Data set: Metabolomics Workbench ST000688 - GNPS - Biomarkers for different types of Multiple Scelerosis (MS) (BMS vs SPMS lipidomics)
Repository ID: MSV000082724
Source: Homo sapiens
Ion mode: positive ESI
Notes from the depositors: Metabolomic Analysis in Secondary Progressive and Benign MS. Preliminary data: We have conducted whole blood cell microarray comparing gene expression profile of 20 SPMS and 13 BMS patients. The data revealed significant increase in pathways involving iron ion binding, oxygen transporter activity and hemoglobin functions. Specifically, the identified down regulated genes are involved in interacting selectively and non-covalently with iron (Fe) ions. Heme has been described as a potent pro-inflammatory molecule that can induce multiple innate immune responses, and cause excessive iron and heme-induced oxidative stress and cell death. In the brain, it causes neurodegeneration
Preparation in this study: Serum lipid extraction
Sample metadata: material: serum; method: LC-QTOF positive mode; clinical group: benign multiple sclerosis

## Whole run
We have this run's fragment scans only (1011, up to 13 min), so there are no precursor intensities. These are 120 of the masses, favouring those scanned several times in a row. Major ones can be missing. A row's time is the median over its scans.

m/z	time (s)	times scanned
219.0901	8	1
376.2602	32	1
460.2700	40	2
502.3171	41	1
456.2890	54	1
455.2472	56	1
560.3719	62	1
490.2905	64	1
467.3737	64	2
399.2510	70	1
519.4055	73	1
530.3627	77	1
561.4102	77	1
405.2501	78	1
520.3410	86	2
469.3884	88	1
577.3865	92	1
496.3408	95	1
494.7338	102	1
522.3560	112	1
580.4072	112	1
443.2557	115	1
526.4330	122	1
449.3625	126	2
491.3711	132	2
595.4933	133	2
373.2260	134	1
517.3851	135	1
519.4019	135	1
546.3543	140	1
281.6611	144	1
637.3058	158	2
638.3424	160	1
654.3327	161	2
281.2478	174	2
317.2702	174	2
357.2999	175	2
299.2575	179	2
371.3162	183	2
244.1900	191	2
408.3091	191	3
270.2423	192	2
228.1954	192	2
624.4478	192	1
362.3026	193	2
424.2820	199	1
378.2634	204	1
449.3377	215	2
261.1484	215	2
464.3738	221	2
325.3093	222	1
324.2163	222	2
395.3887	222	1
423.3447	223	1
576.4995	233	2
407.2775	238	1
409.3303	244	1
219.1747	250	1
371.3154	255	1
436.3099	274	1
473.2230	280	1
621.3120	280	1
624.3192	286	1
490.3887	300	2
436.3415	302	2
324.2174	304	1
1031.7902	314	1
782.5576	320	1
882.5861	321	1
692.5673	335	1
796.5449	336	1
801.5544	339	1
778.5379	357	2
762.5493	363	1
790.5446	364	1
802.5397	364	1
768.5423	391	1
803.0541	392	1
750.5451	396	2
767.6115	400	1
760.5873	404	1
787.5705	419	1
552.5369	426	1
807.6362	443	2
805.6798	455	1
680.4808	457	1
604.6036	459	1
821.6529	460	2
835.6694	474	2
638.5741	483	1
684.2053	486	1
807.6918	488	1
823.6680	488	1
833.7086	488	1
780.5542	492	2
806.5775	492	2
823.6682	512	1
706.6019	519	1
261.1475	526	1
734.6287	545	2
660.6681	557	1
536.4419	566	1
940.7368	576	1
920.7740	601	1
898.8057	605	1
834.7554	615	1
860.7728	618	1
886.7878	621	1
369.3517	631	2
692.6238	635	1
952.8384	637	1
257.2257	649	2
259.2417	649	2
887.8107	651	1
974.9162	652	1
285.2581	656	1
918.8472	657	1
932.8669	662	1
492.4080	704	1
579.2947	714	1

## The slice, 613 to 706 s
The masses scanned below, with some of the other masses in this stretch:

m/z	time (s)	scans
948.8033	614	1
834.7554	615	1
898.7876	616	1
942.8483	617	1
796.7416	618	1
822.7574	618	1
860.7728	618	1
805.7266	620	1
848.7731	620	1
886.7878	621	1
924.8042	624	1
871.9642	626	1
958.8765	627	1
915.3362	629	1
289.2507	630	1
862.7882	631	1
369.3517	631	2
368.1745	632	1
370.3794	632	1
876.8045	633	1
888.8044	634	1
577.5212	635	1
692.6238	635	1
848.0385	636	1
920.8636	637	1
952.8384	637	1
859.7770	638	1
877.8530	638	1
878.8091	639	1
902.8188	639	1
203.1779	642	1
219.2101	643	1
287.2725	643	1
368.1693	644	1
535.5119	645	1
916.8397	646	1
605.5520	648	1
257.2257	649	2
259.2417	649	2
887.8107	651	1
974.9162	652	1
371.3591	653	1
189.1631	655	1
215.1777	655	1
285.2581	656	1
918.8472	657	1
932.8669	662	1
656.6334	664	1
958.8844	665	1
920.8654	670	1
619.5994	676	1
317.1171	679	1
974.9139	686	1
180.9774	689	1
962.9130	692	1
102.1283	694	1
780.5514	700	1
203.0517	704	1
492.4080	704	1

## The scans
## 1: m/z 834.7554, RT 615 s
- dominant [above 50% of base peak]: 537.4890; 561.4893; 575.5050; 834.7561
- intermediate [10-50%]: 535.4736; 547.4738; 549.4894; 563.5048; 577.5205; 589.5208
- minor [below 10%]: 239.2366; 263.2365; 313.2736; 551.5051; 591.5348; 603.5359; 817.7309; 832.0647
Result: [M+NH4]+ of TG 49:2, C52H96O6 (rule-based lipid annotation).
Assigned peaks:
- m/z 535.4736 C34H63O4+
- m/z 537.4890 C34H65O4+
- m/z 547.4738 C35H63O4+
- m/z 549.4894 C35H65O4+
- m/z 561.4893 C36H65O4+
- m/z 563.5048 C36H67O4+
- m/z 575.5050 C37H67O4+
- m/z 577.5205 C37H69O4+
- m/z 589.5208 C38H69O4+
- m/z 817.7309 C52H97O6+ (NH3 lost)
- m/z 834.7561 C52H100NO6+ (precursor)

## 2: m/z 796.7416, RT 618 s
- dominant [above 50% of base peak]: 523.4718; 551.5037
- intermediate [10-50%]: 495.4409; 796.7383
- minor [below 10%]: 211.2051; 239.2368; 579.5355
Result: Lipid: TG 46:0 (C49H94O6, [M+NH4]+).
Assigned peaks:
- m/z 495.4409 C31H59O4+
- m/z 523.4718 C33H63O4+
- m/z 551.5037 C35H67O4+
- m/z 579.5355 C37H71O4+
- m/z 796.7383 C49H98NO6+ (precursor)

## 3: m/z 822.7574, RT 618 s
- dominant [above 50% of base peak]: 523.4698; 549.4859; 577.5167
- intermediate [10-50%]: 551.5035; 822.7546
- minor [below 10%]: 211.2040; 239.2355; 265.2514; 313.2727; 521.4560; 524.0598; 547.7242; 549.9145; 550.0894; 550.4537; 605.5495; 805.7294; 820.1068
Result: triacylglycerol; TG 48:1; C51H96O6; [M+NH4]+.
Assigned peaks:
- m/z 239.2355 C16H31O+
- m/z 265.2514 C18H33O+
- m/z 521.4560 C33H61O4+
- m/z 523.4698 C33H63O4+
- m/z 549.4859 C35H65O4+
- m/z 551.5035 C35H67O4+
- m/z 577.5167 C37H69O4+
- m/z 805.7294 C51H97O6+ (NH3 lost)
- m/z 822.7546 C51H100NO6+ (precursor)

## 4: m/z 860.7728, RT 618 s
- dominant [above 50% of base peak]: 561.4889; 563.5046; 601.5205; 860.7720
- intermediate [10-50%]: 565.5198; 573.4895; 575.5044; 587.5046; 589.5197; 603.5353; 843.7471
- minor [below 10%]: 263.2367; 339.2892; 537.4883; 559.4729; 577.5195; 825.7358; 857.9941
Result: Level 3: TG 51:3 | C54H98O6 | [M+NH4]+. Sum composition; the individual chains are not resolved.
Assigned peaks:
- m/z 263.2367 C18H31O+
- m/z 339.2892 C21H39O3+
- m/z 561.4889 C36H65O4+
- m/z 563.5046 C36H67O4+
- m/z 565.5198 C36H69O4+
- m/z 573.4895 C37H65O4+
- m/z 575.5044 C37H67O4+
- m/z 577.5195 C37H69O4+
- m/z 587.5046 C38H67O4+
- m/z 589.5197 C38H69O4+
- m/z 601.5205 C39H69O4+
- m/z 603.5353 C39H71O4+
- m/z 825.7358 C54H97O5+ (H2O + NH3 lost)
- m/z 843.7471 C54H99O6+ (NH3 lost)
- m/z 860.7720 C54H102NO6+ (precursor)

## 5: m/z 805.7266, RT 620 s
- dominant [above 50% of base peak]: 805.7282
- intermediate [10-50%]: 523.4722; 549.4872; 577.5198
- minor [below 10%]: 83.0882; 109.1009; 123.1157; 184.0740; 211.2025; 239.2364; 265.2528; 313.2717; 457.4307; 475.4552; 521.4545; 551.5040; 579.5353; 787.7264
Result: Appears at about the same time as scan 3, and the two masses fit one molecule, C51H96O6, as [M+NH4]+ there and [M+H]+ here. So this ion is probably C51H97O6+.
Assigned peaks:
- m/z 265.2528 C18H33O+
- m/z 313.2717 C19H37O3+
- m/z 523.4722 C33H63O4+
- m/z 549.4872 C35H65O4+
- m/z 551.5040 C35H67O4+
- m/z 577.5198 C37H69O4+
- m/z 805.7282 C51H97O6+ (precursor)

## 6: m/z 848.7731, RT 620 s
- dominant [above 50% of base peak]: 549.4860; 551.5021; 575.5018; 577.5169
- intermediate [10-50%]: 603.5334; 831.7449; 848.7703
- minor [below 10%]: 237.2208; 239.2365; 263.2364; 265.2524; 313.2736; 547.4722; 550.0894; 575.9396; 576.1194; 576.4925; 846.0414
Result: triacylglycerol; TG 50:2; C53H98O6; [M+NH4]+. Only the total of carbons and double bonds is known.
Assigned peaks:
- m/z 239.2365 C16H31O+
- m/z 263.2364 C18H31O+
- m/z 265.2524 C18H33O+
- m/z 313.2736 C19H37O3+
- m/z 547.4722 C35H63O4+
- m/z 549.4860 C35H65O4+
- m/z 551.5021 C35H67O4+
- m/z 575.5018 C37H67O4+
- m/z 577.5169 C37H69O4+
- m/z 603.5334 C39H71O4+
- m/z 831.7449 C53H99O6+ (NH3 lost)
- m/z 848.7703 C53H102NO6+ (precursor)

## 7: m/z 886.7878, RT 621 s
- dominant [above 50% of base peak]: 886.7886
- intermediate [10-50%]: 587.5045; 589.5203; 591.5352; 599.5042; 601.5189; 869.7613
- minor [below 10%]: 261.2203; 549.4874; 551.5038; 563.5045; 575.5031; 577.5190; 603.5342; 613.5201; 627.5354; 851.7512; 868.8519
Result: triacylglycerol; TG 53:4; C56H100O6; [M+NH4]+. Only the total of carbons and double bonds is known.
Assigned peaks:
- m/z 261.2203 C18H29O+
- m/z 549.4874 C35H65O4+
- m/z 551.5038 C35H67O4+
- m/z 563.5045 C36H67O4+
- m/z 575.5031 C37H67O4+
- m/z 577.5190 C37H69O4+
- m/z 587.5045 C38H67O4+
- m/z 589.5203 C38H69O4+
- m/z 591.5352 C38H71O4+
- m/z 599.5042 C39H67O4+
- m/z 601.5189 C39H69O4+
- m/z 603.5342 C39H71O4+
- m/z 613.5201 C40H69O4+
- m/z 627.5354 C41H71O4+
- m/z 851.7512 C56H99O5+ (H2O + NH3 lost)
- m/z 869.7613 C56H101O6+ (NH3 lost)
- m/z 886.7886 C56H104NO6+ (precursor)

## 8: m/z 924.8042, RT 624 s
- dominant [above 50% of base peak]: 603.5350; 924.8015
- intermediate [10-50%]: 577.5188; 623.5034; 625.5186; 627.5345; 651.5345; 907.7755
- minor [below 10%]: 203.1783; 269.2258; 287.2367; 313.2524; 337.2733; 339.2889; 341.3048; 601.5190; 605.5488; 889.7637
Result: Level 3: TG 56:6 | C59H102O6 | [M+NH4]+. Sum composition; the individual chains are not resolved.
Assigned peaks:
- m/z 203.1783 C15H23+
- m/z 269.2258 C20H29+
- m/z 287.2367 C20H31O+
- m/z 313.2524 C22H33O+
- m/z 337.2733 C21H37O3+
- m/z 339.2889 C21H39O3+
- m/z 341.3048 C21H41O3+
- m/z 577.5188 C37H69O4+
- m/z 603.5350 C39H71O4+
- m/z 605.5488 C39H73O4+
- m/z 623.5034 C41H67O4+
- m/z 625.5186 C41H69O4+
- m/z 627.5345 C41H71O4+
- m/z 651.5345 C43H71O4+
- m/z 907.7755 C59H103O6+ (NH3 lost)
- m/z 924.8015 C59H106NO6+ (precursor)

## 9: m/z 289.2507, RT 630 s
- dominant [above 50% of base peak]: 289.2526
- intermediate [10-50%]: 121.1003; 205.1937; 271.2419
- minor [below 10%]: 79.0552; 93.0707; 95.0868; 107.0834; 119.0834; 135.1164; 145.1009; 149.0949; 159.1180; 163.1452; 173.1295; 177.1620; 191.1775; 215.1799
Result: A weak lead: FA 20:3, C20H34O2, [M+H-H2O]+. (p = 0.52).
Assigned peaks:
- m/z 93.0707 C7H9+
- m/z 121.1003 C9H13+
- m/z 135.1164 C10H15+
- m/z 145.1009 C11H13+
- m/z 149.0949 C10H13O+
- m/z 177.1620 C13H21+
- m/z 191.1775 C14H23+ (C6H10O lost)
- m/z 205.1937 C15H25+ (C5H8O lost)
- m/z 215.1799 C16H23+ (C4H10O lost)
- m/z 271.2419 C20H31+ (H2O lost)
- m/z 289.2526 C20H33O+ (precursor)

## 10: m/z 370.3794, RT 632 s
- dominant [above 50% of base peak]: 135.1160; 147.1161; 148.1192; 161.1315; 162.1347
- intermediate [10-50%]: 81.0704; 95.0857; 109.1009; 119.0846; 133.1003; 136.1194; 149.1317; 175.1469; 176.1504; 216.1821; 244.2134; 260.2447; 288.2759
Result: By mass alone: 161.1315 C12H17+, 149.1317 C11H17+, 147.1161 C11H15+, 135.1160 C10H15+, 133.1003 C10H13+, 119.0846 C9H11+, 109.1009 C8H13+, 95.0857 C7H11+, 81.0704 C6H9+. Formula: undetermined. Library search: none.

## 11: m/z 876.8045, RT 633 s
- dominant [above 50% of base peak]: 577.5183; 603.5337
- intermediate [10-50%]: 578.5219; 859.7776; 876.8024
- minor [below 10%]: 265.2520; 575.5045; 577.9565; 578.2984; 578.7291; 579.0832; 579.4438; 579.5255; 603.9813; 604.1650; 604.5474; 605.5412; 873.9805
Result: Lipid: TG 52:2 (C55H102O6, [M+NH4]+). Sum composition; the individual chains are not resolved.
Assigned peaks:
- m/z 265.2520 C18H33O+
- m/z 575.5045 C37H67O4+
- m/z 577.5183 C37H69O4+
- m/z 603.5337 C39H71O4+
- m/z 859.7776 C55H103O6+ (NH3 lost)
- m/z 876.8024 C55H106NO6+ (precursor)

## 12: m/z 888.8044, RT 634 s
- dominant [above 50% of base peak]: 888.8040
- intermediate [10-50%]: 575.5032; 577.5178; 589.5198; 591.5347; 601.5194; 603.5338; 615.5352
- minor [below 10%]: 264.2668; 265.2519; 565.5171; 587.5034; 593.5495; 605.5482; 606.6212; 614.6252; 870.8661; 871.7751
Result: triacylglycerol; TG 53:3; C56H102O6; [M+NH4]+.
Assigned peaks:
- m/z 264.2668 C18H34N+
- m/z 265.2519 C18H33O+
- m/z 565.5171 C36H69O4+
- m/z 575.5032 C37H67O4+
- m/z 577.5178 C37H69O4+
- m/z 587.5034 C38H67O4+
- m/z 589.5198 C38H69O4+
- m/z 591.5347 C38H71O4+
- m/z 593.5495 C38H73O4+
- m/z 601.5194 C39H69O4+
- m/z 603.5338 C39H71O4+
- m/z 605.5482 C39H73O4+
- m/z 614.6252 C42H80NO+
- m/z 615.5352 C40H71O4+
- m/z 871.7751 C56H103O6+ (NH3 lost)
- m/z 888.8040 C56H106NO6+ (precursor)

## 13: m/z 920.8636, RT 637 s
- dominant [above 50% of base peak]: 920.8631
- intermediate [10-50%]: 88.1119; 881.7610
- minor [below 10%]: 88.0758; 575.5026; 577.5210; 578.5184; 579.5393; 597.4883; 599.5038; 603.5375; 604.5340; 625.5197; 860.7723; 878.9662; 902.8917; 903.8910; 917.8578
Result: Ion formula C58H114NO6+; adduct and structure open. A better scan would help confirm this.

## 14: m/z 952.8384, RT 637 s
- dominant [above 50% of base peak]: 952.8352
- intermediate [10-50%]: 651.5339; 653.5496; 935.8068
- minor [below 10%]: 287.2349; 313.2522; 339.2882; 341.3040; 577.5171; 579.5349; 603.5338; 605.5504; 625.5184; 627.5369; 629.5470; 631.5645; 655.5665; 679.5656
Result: [M+NH4]+ of TG 58:6, C61H106O6 (rule-based lipid annotation). Sum composition; the individual chains are not resolved.
Assigned peaks:
- m/z 287.2349 C20H31O+
- m/z 313.2522 C22H33O+
- m/z 339.2882 C21H39O3+
- m/z 341.3040 C21H41O3+
- m/z 577.5171 C37H69O4+
- m/z 579.5349 C37H71O4+
- m/z 603.5338 C39H71O4+
- m/z 605.5504 C39H73O4+
- m/z 625.5184 C41H69O4+
- m/z 627.5369 C41H71O4+
- m/z 629.5470 C41H73O4+
- m/z 631.5645 C41H75O4+
- m/z 651.5339 C43H71O4+
- m/z 653.5496 C43H73O4+
- m/z 655.5665 C43H75O4+
- m/z 679.5656 C45H75O4+
- m/z 935.8068 C61H107O6+ (NH3 lost)
- m/z 952.8352 C61H110NO6+ (precursor)

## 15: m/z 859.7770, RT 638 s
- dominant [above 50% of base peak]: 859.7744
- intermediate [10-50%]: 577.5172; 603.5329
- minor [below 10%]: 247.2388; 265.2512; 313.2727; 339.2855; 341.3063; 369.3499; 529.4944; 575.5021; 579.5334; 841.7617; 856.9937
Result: Elutes with scan 11, and together they fit one molecule, C55H102O6, as [M+NH4]+ there and [M+H]+ here. That would make the ion C55H103O6+.
Assigned peaks:
- m/z 265.2512 C18H33O+
- m/z 313.2727 C19H37O3+
- m/z 369.3499 C27H45+
- m/z 529.4944 C36H65O2+
- m/z 575.5021 C37H67O4+
- m/z 577.5172 C37H69O4+
- m/z 579.5334 C37H71O4+
- m/z 603.5329 C39H71O4+
- m/z 841.7617 C55H101O5+ (H2O lost)
- m/z 859.7744 C55H103O6+ (precursor)

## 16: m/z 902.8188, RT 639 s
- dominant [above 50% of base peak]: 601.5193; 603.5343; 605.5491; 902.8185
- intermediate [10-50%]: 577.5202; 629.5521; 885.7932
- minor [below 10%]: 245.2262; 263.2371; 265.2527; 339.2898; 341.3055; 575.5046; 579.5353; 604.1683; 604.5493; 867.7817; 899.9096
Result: triacylglycerol; TG 54:3; C57H104O6; [M+NH4]+. Sum composition; the individual chains are not resolved.
Assigned peaks:
- m/z 263.2371 C18H31O+
- m/z 265.2527 C18H33O+
- m/z 339.2898 C21H39O3+
- m/z 575.5046 C37H67O4+
- m/z 577.5202 C37H69O4+
- m/z 601.5193 C39H69O4+
- m/z 603.5343 C39H71O4+
- m/z 605.5491 C39H73O4+
- m/z 629.5521 C41H73O4+
- m/z 885.7932 C57H105O6+ (NH3 lost)
- m/z 902.8185 C57H108NO6+ (precursor)

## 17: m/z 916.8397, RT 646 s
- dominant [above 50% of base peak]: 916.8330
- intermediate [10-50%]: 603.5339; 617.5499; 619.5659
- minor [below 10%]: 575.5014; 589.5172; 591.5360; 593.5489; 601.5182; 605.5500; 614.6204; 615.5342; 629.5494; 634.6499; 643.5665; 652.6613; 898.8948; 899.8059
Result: triacylglycerol; TG 55:3; C58H106O6; [M+NH4]+.
Assigned peaks:
- m/z 575.5014 C37H67O4+
- m/z 589.5172 C38H69O4+
- m/z 591.5360 C38H71O4+
- m/z 601.5182 C39H69O4+
- m/z 603.5339 C39H71O4+
- m/z 605.5500 C39H73O4+
- m/z 615.5342 C40H71O4+
- m/z 617.5499 C40H73O4+
- m/z 619.5659 C40H75O4+
- m/z 629.5494 C41H73O4+
- m/z 634.6499 C42H84NO2+
- m/z 643.5665 C42H75O4+
- m/z 899.8059 C58H107O6+ (NH3 lost)
- m/z 916.8330 C58H110NO6+ (precursor)

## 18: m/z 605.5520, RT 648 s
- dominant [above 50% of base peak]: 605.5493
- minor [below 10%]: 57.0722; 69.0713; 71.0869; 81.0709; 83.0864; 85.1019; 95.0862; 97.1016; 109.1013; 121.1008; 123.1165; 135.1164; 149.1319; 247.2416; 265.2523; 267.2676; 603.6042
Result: Best ion formula, uncertain: C39H73O4+. (p = 0.84).
Assigned peaks:
- m/z 83.0864 C6H11+
- m/z 85.1019 C6H13+
- m/z 95.0862 C7H11+
- m/z 97.1016 C7H13+
- m/z 109.1013 C8H13+
- m/z 121.1008 C9H13+
- m/z 123.1165 C9H15+
- m/z 135.1164 C10H15+
- m/z 149.1319 C11H17+
- m/z 247.2416 C18H31+
- m/z 265.2523 C18H33O+
- m/z 267.2676 C18H35O+
- m/z 605.5493 C39H73O4+ (precursor)

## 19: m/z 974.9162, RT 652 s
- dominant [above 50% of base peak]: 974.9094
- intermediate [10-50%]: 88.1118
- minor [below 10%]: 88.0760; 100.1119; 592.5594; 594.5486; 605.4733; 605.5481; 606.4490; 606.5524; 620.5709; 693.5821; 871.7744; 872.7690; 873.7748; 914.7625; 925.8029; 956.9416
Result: By mass alone: 100.1119 C6H14N+, 88.1118 C5H14N+, 88.0760 C4H10NO+. Formula: undetermined. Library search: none.

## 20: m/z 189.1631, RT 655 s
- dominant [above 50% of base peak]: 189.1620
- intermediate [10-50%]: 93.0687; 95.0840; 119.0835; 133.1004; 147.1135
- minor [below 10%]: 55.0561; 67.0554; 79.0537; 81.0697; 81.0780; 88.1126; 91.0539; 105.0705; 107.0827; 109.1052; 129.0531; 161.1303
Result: Ion formula C14H21+; adduct and structure open. A better scan would help confirm this.

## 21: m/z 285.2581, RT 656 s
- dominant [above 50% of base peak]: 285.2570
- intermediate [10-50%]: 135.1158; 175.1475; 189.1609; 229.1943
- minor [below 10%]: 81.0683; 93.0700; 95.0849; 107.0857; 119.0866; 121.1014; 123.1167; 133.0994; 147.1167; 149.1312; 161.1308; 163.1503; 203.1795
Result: Tentatively pregnanediol, CC(O)C1CCC2C3CCC4CC(O)CCC4(C)C3CCC12C (C21H36O2, [M+H-2H2O]+). (p = 0.52).
Chance of each structure for C21H36O2 [M+H-2H2O]+:
- pregnanediol, CC(O)C1CCC2C3CCC4CC(O)CCC4(C)C3CCC12C, p=0.52
- something else, p=0.48
Assigned peaks:
- m/z 93.0700 C7H9+
- m/z 95.0849 C7H11+
- m/z 107.0857 C8H11+
- m/z 121.1014 C9H13+
- m/z 123.1167 C9H15+
- m/z 135.1158 C10H15+
- m/z 147.1167 C11H15+
- m/z 149.1312 C11H17+
- m/z 161.1308 C12H17+
- m/z 175.1475 C13H19+
- m/z 203.1795 C15H23+ (C6H10 lost)
- m/z 229.1943 C17H25+ (C4H8 lost)
- m/z 285.2570 C21H33+ (precursor)

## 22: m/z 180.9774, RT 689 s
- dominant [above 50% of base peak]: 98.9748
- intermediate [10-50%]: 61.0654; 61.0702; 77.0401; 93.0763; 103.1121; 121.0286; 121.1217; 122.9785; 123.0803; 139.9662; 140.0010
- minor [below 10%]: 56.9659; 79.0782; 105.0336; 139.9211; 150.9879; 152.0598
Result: Formula: undetermined. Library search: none.

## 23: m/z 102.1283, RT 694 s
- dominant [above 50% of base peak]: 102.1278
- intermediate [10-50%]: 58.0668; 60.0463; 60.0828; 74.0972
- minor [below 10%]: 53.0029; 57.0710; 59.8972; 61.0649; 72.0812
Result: Best ion formula, uncertain: C6H16N+. Much of the strong signal is not assigned to this ion.

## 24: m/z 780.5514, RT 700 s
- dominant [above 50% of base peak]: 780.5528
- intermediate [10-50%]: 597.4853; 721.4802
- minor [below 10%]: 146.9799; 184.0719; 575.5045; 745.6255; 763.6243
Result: Likely formula C42H80NO8P ([M+Na]+, ion C42H80NNaO8P+). (p = 0.74). Likely class: Glycerophospholipids. A better scan would help confirm this.
Assigned peaks:
- m/z 721.4802 C39H71NaO8P+ (C3H9N lost)
- m/z 780.5528 C42H80NNaO8P+ (precursor)

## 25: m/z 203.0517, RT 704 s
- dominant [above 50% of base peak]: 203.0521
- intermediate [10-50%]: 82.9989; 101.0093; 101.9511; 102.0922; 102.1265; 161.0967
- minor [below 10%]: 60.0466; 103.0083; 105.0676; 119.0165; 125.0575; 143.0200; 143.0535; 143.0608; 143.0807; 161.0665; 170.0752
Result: Formula: undetermined. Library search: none.

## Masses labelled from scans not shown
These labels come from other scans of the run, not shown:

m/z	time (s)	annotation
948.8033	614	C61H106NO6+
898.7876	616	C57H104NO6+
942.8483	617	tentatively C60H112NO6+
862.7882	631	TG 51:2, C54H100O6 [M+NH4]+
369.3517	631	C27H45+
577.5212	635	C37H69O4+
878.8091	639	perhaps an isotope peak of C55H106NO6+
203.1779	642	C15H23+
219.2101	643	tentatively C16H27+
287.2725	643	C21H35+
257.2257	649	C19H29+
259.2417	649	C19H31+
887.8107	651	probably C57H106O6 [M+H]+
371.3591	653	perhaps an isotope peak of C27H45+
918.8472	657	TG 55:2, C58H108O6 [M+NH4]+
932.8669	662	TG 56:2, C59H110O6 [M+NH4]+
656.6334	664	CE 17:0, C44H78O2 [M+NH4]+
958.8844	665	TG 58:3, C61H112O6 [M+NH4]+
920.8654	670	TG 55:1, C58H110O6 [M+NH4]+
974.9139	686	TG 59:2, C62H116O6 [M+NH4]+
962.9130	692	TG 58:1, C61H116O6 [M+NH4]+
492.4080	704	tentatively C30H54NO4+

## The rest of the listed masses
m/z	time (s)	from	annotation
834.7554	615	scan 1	TG 49:2, C52H96O6 [M+NH4]+
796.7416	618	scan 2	TG 46:0, C49H94O6 [M+NH4]+
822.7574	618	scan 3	TG 48:1, C51H96O6 [M+NH4]+
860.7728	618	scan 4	TG 51:3, C54H98O6 [M+NH4]+
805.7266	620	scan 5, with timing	probably [M+H]+ of the molecule that gives 822.7574 (TG 48:1)
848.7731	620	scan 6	TG 50:2, C53H98O6 [M+NH4]+
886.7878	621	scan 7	TG 53:4, C56H100O6 [M+NH4]+
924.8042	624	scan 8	TG 56:6, C59H102O6 [M+NH4]+
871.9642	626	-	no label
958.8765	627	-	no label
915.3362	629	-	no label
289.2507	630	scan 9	tentatively FA 20:3, C20H34O2 [M+H-H2O]+
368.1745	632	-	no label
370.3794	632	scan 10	no label
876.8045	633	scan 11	TG 52:2, C55H102O6 [M+NH4]+
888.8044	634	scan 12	TG 53:3, C56H102O6 [M+NH4]+
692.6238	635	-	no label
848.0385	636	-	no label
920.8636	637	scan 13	probably C58H114NO6+
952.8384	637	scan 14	TG 58:6, C61H106O6 [M+NH4]+
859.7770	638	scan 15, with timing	probably [M+H]+ of the molecule that gives 876.8045 (TG 52:2)
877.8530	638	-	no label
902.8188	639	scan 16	TG 54:3, C57H104O6 [M+NH4]+
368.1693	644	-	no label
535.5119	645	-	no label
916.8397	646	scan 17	TG 55:3, C58H106O6 [M+NH4]+
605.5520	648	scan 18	tentatively C39H73O4+
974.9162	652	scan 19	no label
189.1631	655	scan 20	probably C14H21+
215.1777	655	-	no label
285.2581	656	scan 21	tentatively pregnanediol, C21H36O2 [M+H-2H2O]+
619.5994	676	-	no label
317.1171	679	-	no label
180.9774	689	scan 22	no label
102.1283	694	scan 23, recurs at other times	tentatively C6H16N+ (the spectrum may be mixed) (perhaps background, or a peak's tail)
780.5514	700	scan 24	probably C42H80NO8P [M+Na]+
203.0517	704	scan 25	no label

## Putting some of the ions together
- At 618 s, 2 masses probably come from one molecule, TG 48:1 (C51H96O6): 822.7574 [M+NH4]+ and 805.7266 [M+H]+.
- At 633 s, 2 masses probably come from one molecule, TG 52:2 (C55H102O6): 876.8045 [M+NH4]+ and 859.7770 [M+H]+.